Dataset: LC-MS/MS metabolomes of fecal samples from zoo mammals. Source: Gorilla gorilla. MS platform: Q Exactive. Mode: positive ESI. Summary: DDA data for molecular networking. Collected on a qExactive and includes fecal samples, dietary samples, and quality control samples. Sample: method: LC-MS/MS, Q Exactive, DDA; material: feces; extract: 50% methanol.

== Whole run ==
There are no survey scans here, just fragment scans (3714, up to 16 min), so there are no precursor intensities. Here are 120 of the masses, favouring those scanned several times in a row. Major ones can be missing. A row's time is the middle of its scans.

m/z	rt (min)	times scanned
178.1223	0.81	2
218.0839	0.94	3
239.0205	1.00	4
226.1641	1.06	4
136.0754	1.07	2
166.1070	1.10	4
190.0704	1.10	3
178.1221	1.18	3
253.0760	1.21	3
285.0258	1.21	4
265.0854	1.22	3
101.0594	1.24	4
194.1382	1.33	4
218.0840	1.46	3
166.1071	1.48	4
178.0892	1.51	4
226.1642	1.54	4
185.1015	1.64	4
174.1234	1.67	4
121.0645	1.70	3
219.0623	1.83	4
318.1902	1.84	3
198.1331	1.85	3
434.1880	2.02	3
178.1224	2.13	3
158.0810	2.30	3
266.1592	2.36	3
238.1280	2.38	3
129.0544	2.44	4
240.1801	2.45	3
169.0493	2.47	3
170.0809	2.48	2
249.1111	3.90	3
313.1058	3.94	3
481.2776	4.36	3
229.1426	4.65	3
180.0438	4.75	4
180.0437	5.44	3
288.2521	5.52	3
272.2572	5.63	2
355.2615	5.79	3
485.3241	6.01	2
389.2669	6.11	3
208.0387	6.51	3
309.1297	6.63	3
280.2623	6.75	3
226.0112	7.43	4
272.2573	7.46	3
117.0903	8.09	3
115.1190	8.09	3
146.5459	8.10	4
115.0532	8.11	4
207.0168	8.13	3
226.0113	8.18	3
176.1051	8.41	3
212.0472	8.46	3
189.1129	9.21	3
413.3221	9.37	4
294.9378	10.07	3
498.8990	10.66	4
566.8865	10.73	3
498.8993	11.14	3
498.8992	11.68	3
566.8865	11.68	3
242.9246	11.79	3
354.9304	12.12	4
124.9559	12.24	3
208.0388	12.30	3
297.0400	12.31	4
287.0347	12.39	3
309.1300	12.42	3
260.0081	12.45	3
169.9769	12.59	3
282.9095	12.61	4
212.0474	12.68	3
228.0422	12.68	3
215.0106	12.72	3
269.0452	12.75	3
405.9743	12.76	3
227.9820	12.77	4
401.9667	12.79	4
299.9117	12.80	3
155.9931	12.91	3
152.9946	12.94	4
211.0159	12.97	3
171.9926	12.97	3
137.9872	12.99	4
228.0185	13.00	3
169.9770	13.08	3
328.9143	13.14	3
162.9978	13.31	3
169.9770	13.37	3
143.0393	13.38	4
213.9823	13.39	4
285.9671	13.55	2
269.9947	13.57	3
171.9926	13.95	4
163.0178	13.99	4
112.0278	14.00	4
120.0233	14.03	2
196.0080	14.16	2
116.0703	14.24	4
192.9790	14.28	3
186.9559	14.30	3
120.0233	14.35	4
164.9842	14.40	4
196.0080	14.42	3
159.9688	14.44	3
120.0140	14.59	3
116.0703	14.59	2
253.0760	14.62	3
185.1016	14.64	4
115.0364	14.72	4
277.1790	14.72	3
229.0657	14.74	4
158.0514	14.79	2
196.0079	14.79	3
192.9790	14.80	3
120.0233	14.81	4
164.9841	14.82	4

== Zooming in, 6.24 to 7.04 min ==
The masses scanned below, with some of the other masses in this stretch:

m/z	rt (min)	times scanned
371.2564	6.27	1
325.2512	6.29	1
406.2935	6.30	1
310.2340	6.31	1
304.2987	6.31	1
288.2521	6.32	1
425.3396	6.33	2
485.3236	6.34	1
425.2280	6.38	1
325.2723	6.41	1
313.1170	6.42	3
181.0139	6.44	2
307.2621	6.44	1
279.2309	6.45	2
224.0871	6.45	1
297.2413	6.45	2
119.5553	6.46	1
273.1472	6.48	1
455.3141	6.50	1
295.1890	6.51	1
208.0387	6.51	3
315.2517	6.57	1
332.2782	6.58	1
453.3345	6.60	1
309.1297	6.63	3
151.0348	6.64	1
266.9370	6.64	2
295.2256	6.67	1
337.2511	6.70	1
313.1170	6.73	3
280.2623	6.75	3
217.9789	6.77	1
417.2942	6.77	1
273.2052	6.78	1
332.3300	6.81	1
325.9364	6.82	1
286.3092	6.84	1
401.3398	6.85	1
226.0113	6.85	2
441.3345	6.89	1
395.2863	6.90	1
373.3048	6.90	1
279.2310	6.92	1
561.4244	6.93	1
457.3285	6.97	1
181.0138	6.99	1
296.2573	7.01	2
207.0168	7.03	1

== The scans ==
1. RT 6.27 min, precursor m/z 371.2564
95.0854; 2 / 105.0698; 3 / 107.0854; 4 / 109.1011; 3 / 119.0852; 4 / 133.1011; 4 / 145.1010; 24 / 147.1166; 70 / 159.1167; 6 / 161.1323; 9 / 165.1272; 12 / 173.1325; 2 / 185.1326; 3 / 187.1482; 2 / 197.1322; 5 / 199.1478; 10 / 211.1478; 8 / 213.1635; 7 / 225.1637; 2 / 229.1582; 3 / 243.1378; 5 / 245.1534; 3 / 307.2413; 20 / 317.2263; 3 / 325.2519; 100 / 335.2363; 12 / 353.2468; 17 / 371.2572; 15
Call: The ion is C24H35O3+. Estimated probability 1.00.
Assigned peaks: 107.0854 C8H11+; 133.1011 C10H13+; 145.1010 C11H13+; 147.1166 C11H15+; 159.1167 C12H15+; 161.1323 C12H17+; 165.1272 C11H17O+; 197.1322 C15H17+; 199.1478 C15H19+; 211.1478 C16H19+; 213.1635 C16H21+; 243.1378 C16H19O2+; 307.2413 C23H31+ loss of CH2O2 + H2O; 325.2519 C23H33O+ loss of CH2O2; 335.2363 C24H31O+ loss of 2 H2O; 353.2468 C24H33O2+ loss of H2O; 371.2572 precursor

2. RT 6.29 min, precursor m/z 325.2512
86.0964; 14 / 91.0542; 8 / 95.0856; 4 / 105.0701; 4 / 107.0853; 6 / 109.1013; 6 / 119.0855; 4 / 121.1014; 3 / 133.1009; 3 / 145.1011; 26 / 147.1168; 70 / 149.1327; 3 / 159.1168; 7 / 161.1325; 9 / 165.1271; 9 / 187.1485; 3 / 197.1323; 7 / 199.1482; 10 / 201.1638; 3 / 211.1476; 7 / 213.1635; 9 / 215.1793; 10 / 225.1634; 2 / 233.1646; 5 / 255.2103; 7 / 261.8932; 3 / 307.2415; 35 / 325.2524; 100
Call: Precursor loses H2O to 307.2415. By mass alone: 165.1271 C11H17O+, 161.1325 C12H17+, 159.1168 C12H15+, 147.1168 C11H15+, 145.1011 C11H13+, 119.0855 C9H11+, 109.1013 C8H13+, 107.0853 C8H11+, 105.0701 C8H9+, 95.0856 C7H11+, 91.0542 C7H7+, 86.0964 C5H12N+.

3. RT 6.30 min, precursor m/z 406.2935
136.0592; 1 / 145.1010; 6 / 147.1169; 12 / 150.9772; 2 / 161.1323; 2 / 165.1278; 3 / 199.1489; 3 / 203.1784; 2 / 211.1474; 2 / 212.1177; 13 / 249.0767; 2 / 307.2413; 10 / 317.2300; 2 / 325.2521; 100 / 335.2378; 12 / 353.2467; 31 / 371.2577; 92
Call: Likely 3,12-Diketocholanic acid, CC(CCC(=O)O)C1CCC2C3CCC4CC(=O)CCC4(C)C3CC(=O)C12C (C24H36O4, [M+NH4]+). Estimated probability 0.72. Class: Steroids and steroid derivatives.
Assigned peaks: 145.1010 C11H13+; 147.1169 C11H15+; 307.2413 C23H31+; 325.2521 C23H33O+; 335.2378 C24H31O+; 353.2467 C24H33O2+ loss of 2 H2O + NH3; 371.2577 C24H35O3+ loss of H2O + NH3
Structure candidates for C24H36O4 [M+NH4]+, most likely first: 0.72 3,12-Diketocholanic acid, CC(CCC(=O)O)C1CCC2C3CCC4CC(=O)CCC4(C)C3CC(=O)C12C; 0.05 3,7-Diketocholanic acid, CC(CCC(=O)O)C1CCC2C3C(=O)CC4CC(=O)CCC4(C)C3CCC12C; 0.23 other

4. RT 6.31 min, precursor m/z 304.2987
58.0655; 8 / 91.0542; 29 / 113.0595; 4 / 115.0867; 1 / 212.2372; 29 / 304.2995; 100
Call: [M]+ of C21H38N; a weak lead is Benzododecinium, CCCCCCCCCCCC[N+](C)(C)Cc1ccccc1 or something close to it. Estimated probability 0.64.
Assigned peaks: 58.0655 C3H8N+; 91.0542 C7H7+; 212.2372 C14H30N+ loss of C7H8; 304.2995 precursor

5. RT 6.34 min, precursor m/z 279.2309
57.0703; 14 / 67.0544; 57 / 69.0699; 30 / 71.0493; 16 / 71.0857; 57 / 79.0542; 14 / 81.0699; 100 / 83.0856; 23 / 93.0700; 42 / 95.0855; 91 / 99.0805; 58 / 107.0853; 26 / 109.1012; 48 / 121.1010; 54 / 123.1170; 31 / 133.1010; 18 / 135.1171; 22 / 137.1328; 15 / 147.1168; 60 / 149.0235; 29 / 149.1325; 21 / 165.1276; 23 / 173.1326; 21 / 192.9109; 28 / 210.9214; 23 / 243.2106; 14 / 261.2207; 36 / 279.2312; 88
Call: The ion is C18H31O2+. Estimated probability 1.00.
Assigned peaks: 57.0703 C4H9+; 67.0544 C5H7+; 69.0699 C5H9+; 71.0493 C4H7O+; 71.0857 C5H11+; 79.0542 C6H7+; 81.0699 C6H9+; 83.0856 C6H11+; 93.0700 C7H9+; 95.0855 C7H11+; 99.0805 C6H11O+; 107.0853 C8H11+; 109.1012 C8H13+; 121.1010 C9H13+; 123.1170 C9H15+; 133.1010 C10H13+; 135.1171 C10H15+; 137.1328 C10H17+; 147.1168 C11H15+; 149.1325 C11H17+; 165.1276 C11H17O+; 243.2106 C18H27+ loss of 2 H2O; 261.2207 C18H29O+ loss of H2O; 279.2312 precursor

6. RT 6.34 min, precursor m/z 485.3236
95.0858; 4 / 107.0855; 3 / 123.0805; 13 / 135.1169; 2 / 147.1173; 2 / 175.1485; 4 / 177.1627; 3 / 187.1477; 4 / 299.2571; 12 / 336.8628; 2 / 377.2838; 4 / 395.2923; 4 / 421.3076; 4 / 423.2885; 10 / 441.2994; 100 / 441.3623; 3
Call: The ion is C30H45O5+. Estimated probability 0.99.
Assigned peaks: 95.0858 C7H11+; 123.0805 C8H11O+; 175.1485 C13H19+; 187.1477 C14H19+; 299.2571 C18H35O3+; 423.2885 C28H39O3+ loss of C2H6O2; 441.2994 C28H41O4+ loss of C2H4O

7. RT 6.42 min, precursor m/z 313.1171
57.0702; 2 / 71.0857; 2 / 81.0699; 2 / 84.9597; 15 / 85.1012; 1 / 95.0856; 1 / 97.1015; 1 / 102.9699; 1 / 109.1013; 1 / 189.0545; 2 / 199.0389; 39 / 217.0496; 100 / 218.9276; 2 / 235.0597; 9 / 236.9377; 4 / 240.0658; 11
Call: Best formula C17H16N2O4 as [M+H]+; not identified further.
Assigned peaks: 199.0389 C12H7O3+; 217.0496 C12H9O4+ loss of C5H8N2; 240.0658 C14H10NO3+ loss of C3H7NO

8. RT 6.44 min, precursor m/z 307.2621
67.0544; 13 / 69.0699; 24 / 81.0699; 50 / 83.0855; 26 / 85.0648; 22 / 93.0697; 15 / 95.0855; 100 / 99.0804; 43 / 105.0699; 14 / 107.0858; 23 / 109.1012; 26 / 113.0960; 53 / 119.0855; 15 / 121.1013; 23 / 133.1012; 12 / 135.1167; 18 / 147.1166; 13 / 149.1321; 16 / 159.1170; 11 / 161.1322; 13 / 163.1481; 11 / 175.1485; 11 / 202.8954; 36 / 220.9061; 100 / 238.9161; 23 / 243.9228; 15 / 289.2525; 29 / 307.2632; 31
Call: The ion is C20H35O2+. Estimated probability 1.00.
Assigned peaks: 67.0544 C5H7+; 69.0699 C5H9+; 81.0699 C6H9+; 83.0855 C6H11+; 85.0648 C5H9O+; 93.0697 C7H9+; 95.0855 C7H11+; 99.0804 C6H11O+; 105.0699 C8H9+; 107.0858 C8H11+; 109.1012 C8H13+; 113.0960 C7H13O+; 119.0855 C9H11+; 121.1013 C9H13+; 133.1012 C10H13+; 135.1167 C10H15+; 147.1166 C11H15+; 149.1321 C11H17+; 159.1170 C12H15+; 161.1322 C12H17+; 163.1481 C12H19+; 175.1485 C13H19+; 289.2525 C20H33O+ loss of H2O; 307.2632 precursor

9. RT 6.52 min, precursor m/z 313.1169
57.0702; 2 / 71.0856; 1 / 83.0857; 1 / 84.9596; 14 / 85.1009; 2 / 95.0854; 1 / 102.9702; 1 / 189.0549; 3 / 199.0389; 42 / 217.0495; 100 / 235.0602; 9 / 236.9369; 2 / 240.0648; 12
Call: C17H17N2O4+ fits the precursor's mass; [M+H]+ of C17H16N2O4. Structure not assigned.
Assigned peaks: 199.0389 C12H7O3+; 217.0495 C12H9O4+ loss of C5H8N2; 240.0648 C14H10NO3+ loss of C3H7NO

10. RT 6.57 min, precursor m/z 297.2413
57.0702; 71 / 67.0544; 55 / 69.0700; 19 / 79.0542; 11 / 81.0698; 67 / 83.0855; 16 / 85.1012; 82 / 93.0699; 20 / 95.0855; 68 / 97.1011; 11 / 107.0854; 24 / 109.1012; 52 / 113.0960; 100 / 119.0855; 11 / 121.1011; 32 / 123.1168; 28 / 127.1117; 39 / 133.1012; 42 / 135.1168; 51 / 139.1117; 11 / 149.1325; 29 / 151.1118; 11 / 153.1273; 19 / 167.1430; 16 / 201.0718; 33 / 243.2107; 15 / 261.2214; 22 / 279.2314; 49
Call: The ion is C18H33O3+. Estimated probability 1.00.
Assigned peaks: 57.0702 C4H9+; 67.0544 C5H7+; 69.0700 C5H9+; 79.0542 C6H7+; 81.0698 C6H9+; 83.0855 C6H11+; 85.1012 C6H13+; 93.0699 C7H9+; 95.0855 C7H11+; 97.1011 C7H13+; 107.0854 C8H11+; 109.1012 C8H13+; 113.0960 C7H13O+; 119.0855 C9H11+; 121.1011 C9H13+; 123.1168 C9H15+; 127.1117 C8H15O+; 133.1012 C10H13+; 135.1168 C10H15+; 139.1117 C9H15O+; 149.1325 C11H17+; 151.1118 C10H15O+; 153.1273 C10H17O+; 167.1430 C11H19O+; 243.2107 C18H27+ loss of 3 H2O; 261.2214 C18H29O+ loss of 2 H2O; 279.2314 C18H31O2+ loss of H2O

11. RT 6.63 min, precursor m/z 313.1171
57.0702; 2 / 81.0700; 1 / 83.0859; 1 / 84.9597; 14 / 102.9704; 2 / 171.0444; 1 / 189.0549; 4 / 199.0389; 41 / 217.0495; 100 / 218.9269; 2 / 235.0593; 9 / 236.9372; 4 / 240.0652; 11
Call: Best formula C17H16N2O4 as [M+H]+; not identified further.
Assigned peaks: 189.0549 C11H9O3+; 199.0389 C12H7O3+; 217.0495 C12H9O4+ loss of C5H8N2; 240.0652 C14H10NO3+ loss of C3H7NO

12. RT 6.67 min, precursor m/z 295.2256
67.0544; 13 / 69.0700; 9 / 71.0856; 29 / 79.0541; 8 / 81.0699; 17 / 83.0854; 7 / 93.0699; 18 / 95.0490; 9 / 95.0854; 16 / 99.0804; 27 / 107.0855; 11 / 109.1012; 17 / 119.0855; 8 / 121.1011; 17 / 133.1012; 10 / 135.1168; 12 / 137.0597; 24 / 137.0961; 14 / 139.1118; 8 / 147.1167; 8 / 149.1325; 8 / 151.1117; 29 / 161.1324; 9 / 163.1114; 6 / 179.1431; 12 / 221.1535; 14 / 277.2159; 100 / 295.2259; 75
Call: Ion C18H31O3+, likely [M+H]+ of C18H30O3; structure open. Estimated probability 0.95.
Assigned peaks: 67.0544 C5H7+; 69.0700 C5H9+; 71.0856 C5H11+; 79.0541 C6H7+; 81.0699 C6H9+; 83.0854 C6H11+; 93.0699 C7H9+; 95.0490 C6H7O+; 95.0854 C7H11+; 99.0804 C6H11O+; 107.0855 C8H11+; 109.1012 C8H13+; 119.0855 C9H11+; 121.1011 C9H13+; 133.1012 C10H13+; 135.1168 C10H15+; 137.0597 C8H9O2+; 137.0961 C9H13O+; 139.1118 C9H15O+; 147.1167 C11H15+; 149.1325 C11H17+; 151.1117 C10H15O+; 161.1324 C12H17+; 163.1114 C11H15O+; 179.1431 C12H19O+; 221.1535 C14H21O2+ loss of C4H10O; 277.2159 C18H29O2+ loss of H2O; 295.2259 precursor

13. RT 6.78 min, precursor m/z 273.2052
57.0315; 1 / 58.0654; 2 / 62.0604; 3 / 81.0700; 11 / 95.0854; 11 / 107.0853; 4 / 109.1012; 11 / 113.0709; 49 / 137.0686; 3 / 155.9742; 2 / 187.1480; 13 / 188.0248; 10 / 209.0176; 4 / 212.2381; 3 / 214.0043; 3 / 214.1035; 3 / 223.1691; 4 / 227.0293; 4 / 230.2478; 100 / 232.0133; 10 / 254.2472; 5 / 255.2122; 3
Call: Ion formula probably C15H29O4+. Much of the strong signal is not assigned to this ion.

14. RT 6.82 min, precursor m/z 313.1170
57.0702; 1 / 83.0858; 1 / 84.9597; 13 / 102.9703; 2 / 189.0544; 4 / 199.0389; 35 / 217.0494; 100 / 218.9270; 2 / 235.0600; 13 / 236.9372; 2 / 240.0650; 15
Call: Ion C17H17N2O4+; neutral C17H16N2O4, RDBE 11; structure open.
Assigned peaks: 199.0389 C12H7O3+; 217.0494 C12H9O4+ loss of C5H8N2; 240.0650 C14H10NO3+ loss of C3H7NO

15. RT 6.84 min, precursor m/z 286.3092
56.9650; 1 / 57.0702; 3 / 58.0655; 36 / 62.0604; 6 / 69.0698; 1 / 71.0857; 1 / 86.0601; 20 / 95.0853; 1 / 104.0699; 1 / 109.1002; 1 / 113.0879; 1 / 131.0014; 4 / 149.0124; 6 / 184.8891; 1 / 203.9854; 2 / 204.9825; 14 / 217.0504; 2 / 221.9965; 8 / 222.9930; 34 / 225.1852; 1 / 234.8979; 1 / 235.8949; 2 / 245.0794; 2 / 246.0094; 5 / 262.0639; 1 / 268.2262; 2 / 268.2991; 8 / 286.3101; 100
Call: Precursor loses H2O to 268.2991. By mass alone: 86.0601 C4H8NO+, 62.0604 C2H8NO+, 58.0655 C3H8N+, 57.0702 C4H9+.

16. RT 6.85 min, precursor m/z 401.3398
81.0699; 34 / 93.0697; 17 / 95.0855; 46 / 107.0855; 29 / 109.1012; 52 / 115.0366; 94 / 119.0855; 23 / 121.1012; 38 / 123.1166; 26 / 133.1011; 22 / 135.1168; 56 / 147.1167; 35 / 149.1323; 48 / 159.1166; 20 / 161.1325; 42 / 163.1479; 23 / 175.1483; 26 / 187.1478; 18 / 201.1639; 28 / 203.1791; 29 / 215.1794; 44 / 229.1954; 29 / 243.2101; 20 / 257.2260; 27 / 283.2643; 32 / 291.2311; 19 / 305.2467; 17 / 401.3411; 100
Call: The ion is C27H45O2+. Estimated probability 1.00.
Assigned peaks: 81.0699 C6H9+; 93.0697 C7H9+; 95.0855 C7H11+; 107.0855 C8H11+; 109.1012 C8H13+; 119.0855 C9H11+; 121.1012 C9H13+; 123.1166 C9H15+; 133.1011 C10H13+; 135.1168 C10H15+; 147.1167 C11H15+; 149.1323 C11H17+; 159.1166 C12H15+; 161.1325 C12H17+; 163.1479 C12H19+; 175.1483 C13H19+; 187.1478 C14H19+; 201.1639 C15H21+; 203.1791 C15H23+; 215.1794 C16H23+; 229.1954 C17H25+; 243.2101 C18H27+; 257.2260 C19H29+; 283.2643 C18H35O2+; 291.2311 C19H31O2+; 305.2467 C20H33O2+ loss of C7H12; 401.3411 precursor

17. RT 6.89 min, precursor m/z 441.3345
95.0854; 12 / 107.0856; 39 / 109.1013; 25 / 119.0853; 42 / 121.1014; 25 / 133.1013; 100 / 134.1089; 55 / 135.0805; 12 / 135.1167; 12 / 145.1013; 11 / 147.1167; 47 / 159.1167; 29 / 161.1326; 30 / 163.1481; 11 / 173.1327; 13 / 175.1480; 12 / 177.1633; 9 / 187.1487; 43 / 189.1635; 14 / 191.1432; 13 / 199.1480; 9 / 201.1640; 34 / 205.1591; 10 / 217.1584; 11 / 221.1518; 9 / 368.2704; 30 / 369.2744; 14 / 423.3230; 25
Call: The ion is C29H45O3+. Estimated probability 1.00.
Assigned peaks: 95.0854 C7H11+; 107.0856 C8H11+; 109.1013 C8H13+; 119.0853 C9H11+; 121.1014 C9H13+; 133.1013 C10H13+; 134.1089 C10H14+•; 135.0805 C9H11O+; 135.1167 C10H15+; 145.1013 C11H13+; 147.1167 C11H15+; 159.1167 C12H15+; 161.1326 C12H17+; 163.1481 C12H19+; 173.1327 C13H17+; 175.1480 C13H19+; 177.1633 C13H21+; 187.1487 C14H19+; 189.1635 C14H21+; 191.1432 C13H19O+; 199.1480 C15H19+; 201.1640 C15H21+; 205.1591 C14H21O+; 217.1584 C15H21O+; 368.2704 C25H36O2+•

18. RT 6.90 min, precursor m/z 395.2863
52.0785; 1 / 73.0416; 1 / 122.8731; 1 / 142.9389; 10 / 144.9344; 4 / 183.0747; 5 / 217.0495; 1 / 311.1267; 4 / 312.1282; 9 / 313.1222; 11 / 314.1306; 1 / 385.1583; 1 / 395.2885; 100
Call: The ion is C20H40N2NaO4+. This ion alone may not settle the call.

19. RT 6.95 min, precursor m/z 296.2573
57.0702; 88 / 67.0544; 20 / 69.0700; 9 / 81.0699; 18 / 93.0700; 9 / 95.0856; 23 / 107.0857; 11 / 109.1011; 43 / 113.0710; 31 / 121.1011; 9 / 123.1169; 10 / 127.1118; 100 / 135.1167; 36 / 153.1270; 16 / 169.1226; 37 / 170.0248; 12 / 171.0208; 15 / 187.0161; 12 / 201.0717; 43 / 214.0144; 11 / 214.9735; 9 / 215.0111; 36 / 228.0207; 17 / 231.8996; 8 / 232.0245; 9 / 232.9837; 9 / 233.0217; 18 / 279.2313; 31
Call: The ion is C18H34NO2+. Estimated probability 0.99.
Assigned peaks: 57.0702 C4H9+; 67.0544 C5H7+; 69.0700 C5H9+; 81.0699 C6H9+; 93.0700 C7H9+; 95.0856 C7H11+; 107.0857 C8H11+; 109.1011 C8H13+; 121.1011 C9H13+; 123.1169 C9H15+; 127.1118 C8H15O+; 135.1167 C10H15+; 153.1270 C10H17O+; 169.1226 C10H17O2+; 279.2313 C18H31O2+ loss of NH3

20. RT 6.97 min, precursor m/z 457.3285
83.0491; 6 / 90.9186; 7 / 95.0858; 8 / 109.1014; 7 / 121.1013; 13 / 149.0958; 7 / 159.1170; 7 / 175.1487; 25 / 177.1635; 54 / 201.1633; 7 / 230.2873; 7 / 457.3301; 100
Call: Ion formula probably C29H45O4+. A better scan would help confirm this. Estimated probability 0.82.
Assigned peaks: 83.0491 C5H7O+; 95.0858 C7H11+; 109.1014 C8H13+; 121.1013 C9H13+; 149.0958 C10H13O+; 159.1170 C12H15+; 175.1487 C13H19+; 177.1635 C13H21+; 201.1633 C15H21+; 457.3301 precursor
Structure candidates for C29H44O4 [M+H]+, most likely first: 0.06 30-Norhederagenin, C=C1CCC2(C(=O)O)CCC3(C)C(=CCC4C5(C)CCC(O)C(C)(CO)C5CCC43C)C2C1; 0.04 CC(C)=CCCC1=C2C(CC3(C)C2CC(O)C2C4(C)CCC(O)C(C)C4CCC23C)OC1=O; 0.90 other

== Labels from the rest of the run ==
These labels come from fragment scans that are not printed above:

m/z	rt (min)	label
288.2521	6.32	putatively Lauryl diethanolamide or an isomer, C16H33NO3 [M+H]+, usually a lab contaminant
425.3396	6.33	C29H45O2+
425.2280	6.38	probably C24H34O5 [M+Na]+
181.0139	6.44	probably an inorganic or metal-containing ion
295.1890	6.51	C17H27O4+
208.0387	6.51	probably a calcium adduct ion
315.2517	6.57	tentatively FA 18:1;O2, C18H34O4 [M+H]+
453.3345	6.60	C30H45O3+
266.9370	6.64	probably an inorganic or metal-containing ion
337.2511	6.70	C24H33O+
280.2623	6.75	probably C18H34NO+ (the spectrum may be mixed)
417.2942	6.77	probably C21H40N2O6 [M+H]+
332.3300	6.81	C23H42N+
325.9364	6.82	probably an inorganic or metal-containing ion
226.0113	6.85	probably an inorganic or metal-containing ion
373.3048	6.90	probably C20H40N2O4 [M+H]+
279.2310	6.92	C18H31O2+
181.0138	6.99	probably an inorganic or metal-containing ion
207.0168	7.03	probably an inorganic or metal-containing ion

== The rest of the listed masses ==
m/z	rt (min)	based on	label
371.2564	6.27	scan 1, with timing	probably [M+H-H2O]+ of the molecule that gives 406.2935 (likely 3,12-Diketocholanic acid)
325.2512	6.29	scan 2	unlabelled
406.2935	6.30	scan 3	likely 3,12-Diketocholanic acid, C24H36O4 [M+NH4]+
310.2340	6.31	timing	probably [M+Na]+ of the molecule that gives 288.2521 (putatively Lauryl diethanolamide or an isomer), usually a lab contaminant
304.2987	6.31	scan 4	tentatively Benzododecinium or an isomer, C21H38N [M]+, usually a lab contaminant
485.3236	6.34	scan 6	C30H45O5+
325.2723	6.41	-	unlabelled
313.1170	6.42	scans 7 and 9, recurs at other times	probably C17H16N2O4 [M+H]+ (perhaps background, or a peak's tail)
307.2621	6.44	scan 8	C20H35O2+
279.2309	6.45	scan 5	C18H31O2+
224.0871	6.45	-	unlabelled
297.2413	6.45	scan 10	C18H33O3+
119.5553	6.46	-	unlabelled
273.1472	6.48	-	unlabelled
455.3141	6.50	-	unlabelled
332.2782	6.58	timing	probably [M+NH4]+ of the molecule that gives 315.2517 (tentatively FA 18:1;O2)
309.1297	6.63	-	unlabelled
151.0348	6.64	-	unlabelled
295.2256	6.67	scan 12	probably C18H30O3 [M+H]+
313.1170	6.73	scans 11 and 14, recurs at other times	probably C17H16N2O4 [M+H]+ (perhaps background, or a peak's tail)
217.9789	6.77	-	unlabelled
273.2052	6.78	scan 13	tentatively C15H29O4+ (the spectrum may be mixed)
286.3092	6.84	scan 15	unlabelled
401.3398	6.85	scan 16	C27H45O2+
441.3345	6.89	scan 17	C29H45O3+
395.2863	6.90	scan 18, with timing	probably [M+Na]+ of the molecule that gives 373.3048 (C20H40N2O4)
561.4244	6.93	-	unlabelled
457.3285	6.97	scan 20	tentatively C29H45O4+
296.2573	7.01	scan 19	C18H34NO2+

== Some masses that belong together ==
- At 6.30 min, 2 masses probably come from one molecule, likely 3,12-Diketocholanic acid (C24H36O4): 406.2935 [M+NH4]+ and 371.2564 [M+H-H2O]+.
- At 6.32 min, 2 masses probably come from one molecule, putatively Lauryl diethanolamide or an isomer (C16H33NO3), usually a lab contaminant: 288.2521 [M+H]+ and 310.2340 [M+Na]+.
- At 6.57 min, 2 masses probably come from one molecule, tentatively FA 18:1;O2 (C18H34O4): 315.2517 [M+H]+ and 332.2782 [M+NH4]+.
- At 6.90 min, 2 masses probably come from one molecule, C20H40N2O4: 373.3048 [M+H]+ and 395.2863 [M+Na]+.